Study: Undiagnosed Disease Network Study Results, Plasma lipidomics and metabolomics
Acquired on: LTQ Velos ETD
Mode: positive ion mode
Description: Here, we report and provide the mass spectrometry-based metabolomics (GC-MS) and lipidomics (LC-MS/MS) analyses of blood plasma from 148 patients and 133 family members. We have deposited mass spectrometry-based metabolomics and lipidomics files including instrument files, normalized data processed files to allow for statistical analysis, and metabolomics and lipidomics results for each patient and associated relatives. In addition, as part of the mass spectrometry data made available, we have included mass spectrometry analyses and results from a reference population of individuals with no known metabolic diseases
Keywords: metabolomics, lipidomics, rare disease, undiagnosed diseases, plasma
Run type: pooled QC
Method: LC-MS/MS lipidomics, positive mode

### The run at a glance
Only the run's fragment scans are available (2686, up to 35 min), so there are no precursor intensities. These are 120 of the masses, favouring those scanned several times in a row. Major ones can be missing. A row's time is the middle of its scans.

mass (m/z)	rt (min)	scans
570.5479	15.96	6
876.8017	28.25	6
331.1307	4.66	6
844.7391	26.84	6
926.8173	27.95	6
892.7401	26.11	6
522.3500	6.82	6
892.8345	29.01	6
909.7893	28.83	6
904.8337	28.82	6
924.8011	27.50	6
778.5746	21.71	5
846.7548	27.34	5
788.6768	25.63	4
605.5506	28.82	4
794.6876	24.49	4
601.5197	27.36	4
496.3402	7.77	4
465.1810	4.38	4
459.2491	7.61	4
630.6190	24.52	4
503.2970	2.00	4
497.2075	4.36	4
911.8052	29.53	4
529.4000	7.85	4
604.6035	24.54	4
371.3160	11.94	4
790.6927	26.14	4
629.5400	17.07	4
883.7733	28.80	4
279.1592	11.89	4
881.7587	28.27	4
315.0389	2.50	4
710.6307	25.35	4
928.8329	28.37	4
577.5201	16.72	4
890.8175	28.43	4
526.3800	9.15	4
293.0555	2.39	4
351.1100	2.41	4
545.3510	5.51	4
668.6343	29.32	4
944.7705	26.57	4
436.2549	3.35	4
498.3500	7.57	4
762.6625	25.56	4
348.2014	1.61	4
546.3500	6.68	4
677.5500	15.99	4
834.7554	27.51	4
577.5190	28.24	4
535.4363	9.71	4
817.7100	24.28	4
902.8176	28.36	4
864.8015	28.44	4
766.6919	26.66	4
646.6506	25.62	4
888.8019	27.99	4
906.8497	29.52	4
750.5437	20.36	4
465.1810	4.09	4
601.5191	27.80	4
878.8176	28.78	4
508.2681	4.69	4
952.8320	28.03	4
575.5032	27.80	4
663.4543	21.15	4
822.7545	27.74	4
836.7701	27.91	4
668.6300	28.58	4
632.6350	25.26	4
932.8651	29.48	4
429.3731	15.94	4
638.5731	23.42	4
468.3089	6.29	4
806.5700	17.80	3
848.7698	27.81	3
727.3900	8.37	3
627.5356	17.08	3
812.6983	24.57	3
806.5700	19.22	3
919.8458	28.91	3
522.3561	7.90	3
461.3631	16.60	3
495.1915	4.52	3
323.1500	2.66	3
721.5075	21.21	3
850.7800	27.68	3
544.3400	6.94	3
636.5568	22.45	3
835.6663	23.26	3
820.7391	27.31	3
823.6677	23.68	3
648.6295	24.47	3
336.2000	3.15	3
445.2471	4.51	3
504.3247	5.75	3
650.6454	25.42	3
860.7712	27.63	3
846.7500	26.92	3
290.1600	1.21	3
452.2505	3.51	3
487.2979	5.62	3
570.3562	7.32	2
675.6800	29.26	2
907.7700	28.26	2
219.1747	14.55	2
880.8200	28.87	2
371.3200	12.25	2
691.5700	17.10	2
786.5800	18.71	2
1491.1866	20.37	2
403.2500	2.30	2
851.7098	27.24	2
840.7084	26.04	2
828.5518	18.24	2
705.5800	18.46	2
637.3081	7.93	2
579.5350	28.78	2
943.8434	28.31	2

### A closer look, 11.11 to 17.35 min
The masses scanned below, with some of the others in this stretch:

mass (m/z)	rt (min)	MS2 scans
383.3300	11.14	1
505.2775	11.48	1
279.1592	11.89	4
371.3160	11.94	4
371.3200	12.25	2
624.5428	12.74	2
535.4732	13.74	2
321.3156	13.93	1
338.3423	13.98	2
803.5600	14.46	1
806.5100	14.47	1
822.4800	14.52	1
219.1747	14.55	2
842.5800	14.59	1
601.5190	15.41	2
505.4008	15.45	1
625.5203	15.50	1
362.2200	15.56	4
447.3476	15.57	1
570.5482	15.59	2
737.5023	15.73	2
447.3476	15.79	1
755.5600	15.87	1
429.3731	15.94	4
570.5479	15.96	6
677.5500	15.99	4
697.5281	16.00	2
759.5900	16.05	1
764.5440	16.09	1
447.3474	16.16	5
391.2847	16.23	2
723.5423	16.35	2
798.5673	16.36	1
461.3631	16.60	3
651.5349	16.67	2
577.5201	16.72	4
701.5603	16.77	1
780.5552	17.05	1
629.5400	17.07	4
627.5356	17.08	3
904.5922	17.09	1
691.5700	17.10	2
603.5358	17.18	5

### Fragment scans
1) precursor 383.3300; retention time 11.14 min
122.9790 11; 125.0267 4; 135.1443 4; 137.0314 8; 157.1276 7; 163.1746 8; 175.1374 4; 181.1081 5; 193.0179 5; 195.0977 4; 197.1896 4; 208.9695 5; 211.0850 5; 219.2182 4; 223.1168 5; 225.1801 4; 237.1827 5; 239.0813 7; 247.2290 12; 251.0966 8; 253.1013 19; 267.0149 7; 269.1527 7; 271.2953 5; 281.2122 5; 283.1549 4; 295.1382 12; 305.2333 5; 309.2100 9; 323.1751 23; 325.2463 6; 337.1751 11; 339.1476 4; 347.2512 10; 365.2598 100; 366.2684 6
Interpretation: Tentative composition C27H43O+. This scan alone may not settle the call.

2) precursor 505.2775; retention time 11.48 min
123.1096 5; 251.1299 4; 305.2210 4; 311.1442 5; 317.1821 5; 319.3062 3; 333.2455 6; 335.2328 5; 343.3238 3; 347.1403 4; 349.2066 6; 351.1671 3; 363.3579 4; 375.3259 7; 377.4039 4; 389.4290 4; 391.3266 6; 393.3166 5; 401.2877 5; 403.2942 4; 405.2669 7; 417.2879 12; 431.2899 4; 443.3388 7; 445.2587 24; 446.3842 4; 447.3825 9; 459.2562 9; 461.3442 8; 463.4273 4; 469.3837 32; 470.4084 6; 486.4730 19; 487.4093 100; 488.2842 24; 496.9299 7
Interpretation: Tentative composition C26H42NaO8+. Some main peaks are unassigned, so the spectrum may be mixed.

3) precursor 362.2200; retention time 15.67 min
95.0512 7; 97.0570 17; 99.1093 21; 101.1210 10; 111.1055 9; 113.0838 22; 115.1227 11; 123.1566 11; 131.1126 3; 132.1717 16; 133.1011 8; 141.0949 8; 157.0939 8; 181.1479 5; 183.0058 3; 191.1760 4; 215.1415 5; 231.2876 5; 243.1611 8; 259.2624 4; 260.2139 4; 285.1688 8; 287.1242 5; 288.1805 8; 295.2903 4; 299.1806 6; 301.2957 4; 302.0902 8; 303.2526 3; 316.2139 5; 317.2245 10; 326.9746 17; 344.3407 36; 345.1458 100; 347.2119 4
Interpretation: Fragments with one fitting formula: 133.1011 C10H13+, 115.1227 C6H15N2+.

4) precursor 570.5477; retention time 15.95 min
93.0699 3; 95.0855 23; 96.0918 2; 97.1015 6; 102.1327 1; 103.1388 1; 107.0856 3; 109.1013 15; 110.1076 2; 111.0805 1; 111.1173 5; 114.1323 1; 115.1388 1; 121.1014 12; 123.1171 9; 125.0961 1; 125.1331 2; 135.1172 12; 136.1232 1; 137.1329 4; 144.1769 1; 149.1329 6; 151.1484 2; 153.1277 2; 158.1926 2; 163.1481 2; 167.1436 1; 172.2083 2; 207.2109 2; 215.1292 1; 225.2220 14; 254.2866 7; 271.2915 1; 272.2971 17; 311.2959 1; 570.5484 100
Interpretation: Fragments with one fitting formula: 163.1481 C12H19+, 153.1277 C10H17O+, 151.1484 C11H19+, 149.1329 C11H17+, 137.1329 C10H17+, 135.1172 C10H15+, 125.1331 C9H17+, 123.1171 C9H15+, 121.1014 C9H13+, 111.1173 C8H15+, 109.1013 C8H13+, 107.0856 C8H11+, 97.1015 C7H13+, 95.0855 C7H11+, 93.0699 C7H9+.

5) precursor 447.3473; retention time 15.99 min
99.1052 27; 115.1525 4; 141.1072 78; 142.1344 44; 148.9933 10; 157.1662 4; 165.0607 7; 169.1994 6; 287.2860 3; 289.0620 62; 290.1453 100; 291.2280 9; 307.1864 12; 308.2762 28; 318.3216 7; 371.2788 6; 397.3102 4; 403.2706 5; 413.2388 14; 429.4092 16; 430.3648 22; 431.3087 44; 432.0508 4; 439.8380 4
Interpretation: Tentative composition C28H47O4+. This scan alone may not settle the call. Some main peaks are unassigned, so the spectrum may be mixed.

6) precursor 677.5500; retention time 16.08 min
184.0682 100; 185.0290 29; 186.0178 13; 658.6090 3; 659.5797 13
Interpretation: Reads as inorganic or metal-containing ion. This scan alone may not settle the call.

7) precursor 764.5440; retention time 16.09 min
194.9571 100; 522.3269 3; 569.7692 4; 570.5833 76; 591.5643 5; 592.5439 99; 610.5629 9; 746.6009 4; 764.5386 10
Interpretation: Tentatively the lipid PS 34:0 (C40H78NO10P, [M+H]+). This scan alone may not settle the call.
Annotated peaks: 764.5386 = C40H79NO10P+ (precursor); 592.5439 = C34H75NO4P+; 570.5833 = C36H76NO3+; 194.9571 = C3H2NO7P+•

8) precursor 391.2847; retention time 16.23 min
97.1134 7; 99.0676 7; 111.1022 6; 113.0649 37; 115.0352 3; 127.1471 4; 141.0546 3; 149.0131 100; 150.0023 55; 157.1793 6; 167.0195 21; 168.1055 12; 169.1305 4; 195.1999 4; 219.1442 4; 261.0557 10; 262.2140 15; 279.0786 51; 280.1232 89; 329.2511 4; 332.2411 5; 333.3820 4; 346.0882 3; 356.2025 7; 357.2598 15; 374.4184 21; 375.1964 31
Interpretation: Tentative composition C24H39O4+. Some main peaks are unassigned, so the spectrum may be mixed.

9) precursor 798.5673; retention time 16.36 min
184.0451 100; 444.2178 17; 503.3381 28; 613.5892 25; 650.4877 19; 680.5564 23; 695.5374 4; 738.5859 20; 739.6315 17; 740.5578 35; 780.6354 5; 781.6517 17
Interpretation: Tentative composition C44H81NO9P+. This scan alone may not settle the call.

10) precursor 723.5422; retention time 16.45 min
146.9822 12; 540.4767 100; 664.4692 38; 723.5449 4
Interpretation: Tentatively the lipid SM 34:2;O2 (C39H77N2O6P, [M+Na]+).
Annotated peaks: 723.5449 = C39H77N2NaO6P+ (precursor); 664.4692 = C36H68NNaO6P+ (C3H9N lost); 146.9822 = C2H5NaO4P+

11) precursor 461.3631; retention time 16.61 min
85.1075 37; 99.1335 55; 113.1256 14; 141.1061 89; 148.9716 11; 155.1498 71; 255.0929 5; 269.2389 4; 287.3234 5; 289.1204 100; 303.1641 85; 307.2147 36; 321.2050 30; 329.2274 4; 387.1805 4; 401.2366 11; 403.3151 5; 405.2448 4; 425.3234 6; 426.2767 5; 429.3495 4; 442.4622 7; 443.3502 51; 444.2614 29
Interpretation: Composition C29H49O4+; not identified further. This scan alone may not settle the call. Some main peaks are unassigned, so the spectrum may be mixed.

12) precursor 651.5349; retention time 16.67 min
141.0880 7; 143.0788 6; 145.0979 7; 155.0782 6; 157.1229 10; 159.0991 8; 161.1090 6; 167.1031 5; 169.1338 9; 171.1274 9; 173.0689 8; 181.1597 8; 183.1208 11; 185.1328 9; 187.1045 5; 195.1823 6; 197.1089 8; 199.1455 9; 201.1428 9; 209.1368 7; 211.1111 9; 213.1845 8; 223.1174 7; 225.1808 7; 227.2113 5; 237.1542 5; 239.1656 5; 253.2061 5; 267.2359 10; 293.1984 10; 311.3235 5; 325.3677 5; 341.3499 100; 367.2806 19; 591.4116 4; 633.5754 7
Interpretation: Composition C43H71O4+; not identified further. This scan alone may not settle the call. Some main peaks are unassigned, so the spectrum may be mixed.

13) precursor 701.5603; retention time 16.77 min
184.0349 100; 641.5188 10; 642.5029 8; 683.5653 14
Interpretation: Tentative composition C39H78N2O6P+. This scan alone may not settle the call.

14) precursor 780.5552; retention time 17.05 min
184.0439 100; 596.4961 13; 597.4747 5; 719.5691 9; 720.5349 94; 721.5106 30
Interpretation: Probably PC 36:5, C44H78NO8P, as [M+H]+.
Annotated peaks: 720.5349 = C42H75NO6P+ (C2H4O2 lost)

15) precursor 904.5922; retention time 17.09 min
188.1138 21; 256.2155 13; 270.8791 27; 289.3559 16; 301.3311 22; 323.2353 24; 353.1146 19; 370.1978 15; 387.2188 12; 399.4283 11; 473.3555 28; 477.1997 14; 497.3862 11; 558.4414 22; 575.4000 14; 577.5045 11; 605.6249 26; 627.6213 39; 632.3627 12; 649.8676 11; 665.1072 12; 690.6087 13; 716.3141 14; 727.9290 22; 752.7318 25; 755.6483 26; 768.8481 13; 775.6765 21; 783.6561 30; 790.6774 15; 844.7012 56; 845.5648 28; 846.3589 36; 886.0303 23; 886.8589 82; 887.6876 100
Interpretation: Tentative composition C47H87NO13P+. Some main peaks are unassigned, so the spectrum may be mixed.

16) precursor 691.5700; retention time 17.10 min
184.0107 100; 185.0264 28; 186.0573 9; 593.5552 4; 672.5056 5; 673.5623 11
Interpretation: Reads as inorganic or metal-containing ion. This scan alone may not settle the call.

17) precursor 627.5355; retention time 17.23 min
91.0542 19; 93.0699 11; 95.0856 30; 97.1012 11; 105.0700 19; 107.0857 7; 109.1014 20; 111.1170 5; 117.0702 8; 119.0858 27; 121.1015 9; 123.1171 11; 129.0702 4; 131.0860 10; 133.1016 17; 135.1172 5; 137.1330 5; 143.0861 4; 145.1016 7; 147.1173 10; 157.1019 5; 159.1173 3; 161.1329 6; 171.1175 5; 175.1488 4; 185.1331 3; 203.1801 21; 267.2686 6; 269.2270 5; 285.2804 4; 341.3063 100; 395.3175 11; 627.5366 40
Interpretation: Tentative composition C41H71O4+.
Annotated peaks: 627.5366 = C41H71O4+ (precursor); 395.3175 = C24H43O4+; 341.3063 = C21H41O3+; 269.2270 = C20H29+; 267.2686 = C18H35O+; 203.1801 = C15H23+; 175.1488 = C13H19+; 171.1175 = C13H15+; 161.1329 = C12H17+; 157.1019 = C12H13+; 147.1173 = C11H15+; 145.1016 = C11H13+; 143.0861 = C11H11+; 137.1330 = C10H17+; 135.1172 = C10H15+; 133.1016 = C10H13+; 131.0860 = C10H11+; 123.1171 = C9H15+; 121.1015 = C9H13+; 119.0858 = C9H11+; 117.0702 = C9H9+; 111.1170 = C8H15+; 109.1014 = C8H13+; 107.0857 = C8H11+; 105.0700 = C8H9+; 97.1012 = C7H13+; 95.0856 = C7H11+; 93.0699 = C7H9+; 91.0542 = C7H7+

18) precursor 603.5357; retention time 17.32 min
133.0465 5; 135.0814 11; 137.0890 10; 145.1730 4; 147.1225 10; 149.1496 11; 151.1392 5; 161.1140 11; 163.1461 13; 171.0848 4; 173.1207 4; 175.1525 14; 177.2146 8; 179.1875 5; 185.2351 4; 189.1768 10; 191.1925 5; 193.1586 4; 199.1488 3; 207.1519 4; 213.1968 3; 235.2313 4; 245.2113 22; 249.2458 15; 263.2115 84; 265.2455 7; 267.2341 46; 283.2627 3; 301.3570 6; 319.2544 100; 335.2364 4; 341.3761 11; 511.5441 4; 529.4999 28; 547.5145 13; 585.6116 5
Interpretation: Tentative composition C39H71O4+. This scan alone may not settle the call.

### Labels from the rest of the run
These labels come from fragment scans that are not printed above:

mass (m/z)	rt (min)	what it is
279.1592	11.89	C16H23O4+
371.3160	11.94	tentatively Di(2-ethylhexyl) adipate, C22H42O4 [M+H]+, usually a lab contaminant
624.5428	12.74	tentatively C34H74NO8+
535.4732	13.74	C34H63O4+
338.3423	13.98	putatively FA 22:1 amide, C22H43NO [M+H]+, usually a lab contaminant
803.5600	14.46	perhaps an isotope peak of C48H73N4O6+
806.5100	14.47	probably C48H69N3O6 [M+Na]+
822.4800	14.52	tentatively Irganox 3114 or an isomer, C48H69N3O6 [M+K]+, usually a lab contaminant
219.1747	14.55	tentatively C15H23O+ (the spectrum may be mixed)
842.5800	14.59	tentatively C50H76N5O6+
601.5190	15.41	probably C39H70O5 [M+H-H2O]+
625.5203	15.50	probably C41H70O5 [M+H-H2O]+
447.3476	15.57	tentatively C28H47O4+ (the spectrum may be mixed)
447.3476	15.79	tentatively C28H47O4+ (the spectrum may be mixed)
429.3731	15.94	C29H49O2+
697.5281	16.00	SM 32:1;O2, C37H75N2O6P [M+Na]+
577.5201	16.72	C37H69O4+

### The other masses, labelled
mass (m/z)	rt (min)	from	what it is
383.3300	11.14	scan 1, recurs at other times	tentatively C27H43O+ (perhaps background, or a peak's tail)
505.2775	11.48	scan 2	tentatively C26H42NaO8+ (the spectrum may be mixed)
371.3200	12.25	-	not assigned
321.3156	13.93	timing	probably [M+H-NH3]+ of the molecule that gives 338.3423 (putatively FA 22:1 amide), usually a lab contaminant
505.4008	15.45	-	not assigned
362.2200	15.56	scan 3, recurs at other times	not assigned (perhaps background, or a peak's tail)
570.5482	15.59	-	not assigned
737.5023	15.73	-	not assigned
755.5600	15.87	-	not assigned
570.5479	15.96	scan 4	not assigned
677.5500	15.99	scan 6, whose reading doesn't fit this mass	not assigned
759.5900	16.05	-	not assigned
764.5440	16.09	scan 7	tentatively PS 34:0, C40H78NO10P [M+H]+
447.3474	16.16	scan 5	tentatively C28H47O4+ (the spectrum may be mixed)
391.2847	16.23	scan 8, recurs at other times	tentatively C24H39O4+ (the spectrum may be mixed) (perhaps background, or a peak's tail)
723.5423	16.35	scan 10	tentatively SM 34:2;O2, C39H77N2O6P [M+Na]+
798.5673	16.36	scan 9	tentatively C44H81NO9P+
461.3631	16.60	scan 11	probably C29H49O4+ (the spectrum may be mixed)
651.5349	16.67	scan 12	probably C43H71O4+ (the spectrum may be mixed)
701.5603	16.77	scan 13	tentatively C39H78N2O6P+
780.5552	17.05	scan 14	likely PC 36:5, C44H78NO8P [M+H]+
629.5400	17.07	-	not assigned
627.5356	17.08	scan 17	tentatively C41H71O4+
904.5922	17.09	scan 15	tentatively C47H87NO13P+ (the spectrum may be mixed)
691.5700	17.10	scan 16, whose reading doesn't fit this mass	not assigned
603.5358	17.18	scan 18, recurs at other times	tentatively C39H71O4+ (perhaps background, or a peak's tail)

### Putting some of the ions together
- At 13.98 min, 2 masses probably come from one molecule, putatively FA 22:1 amide (C22H43NO), usually a lab contaminant: 338.3423 [M+H]+ and 321.3156 [M+H-NH3]+.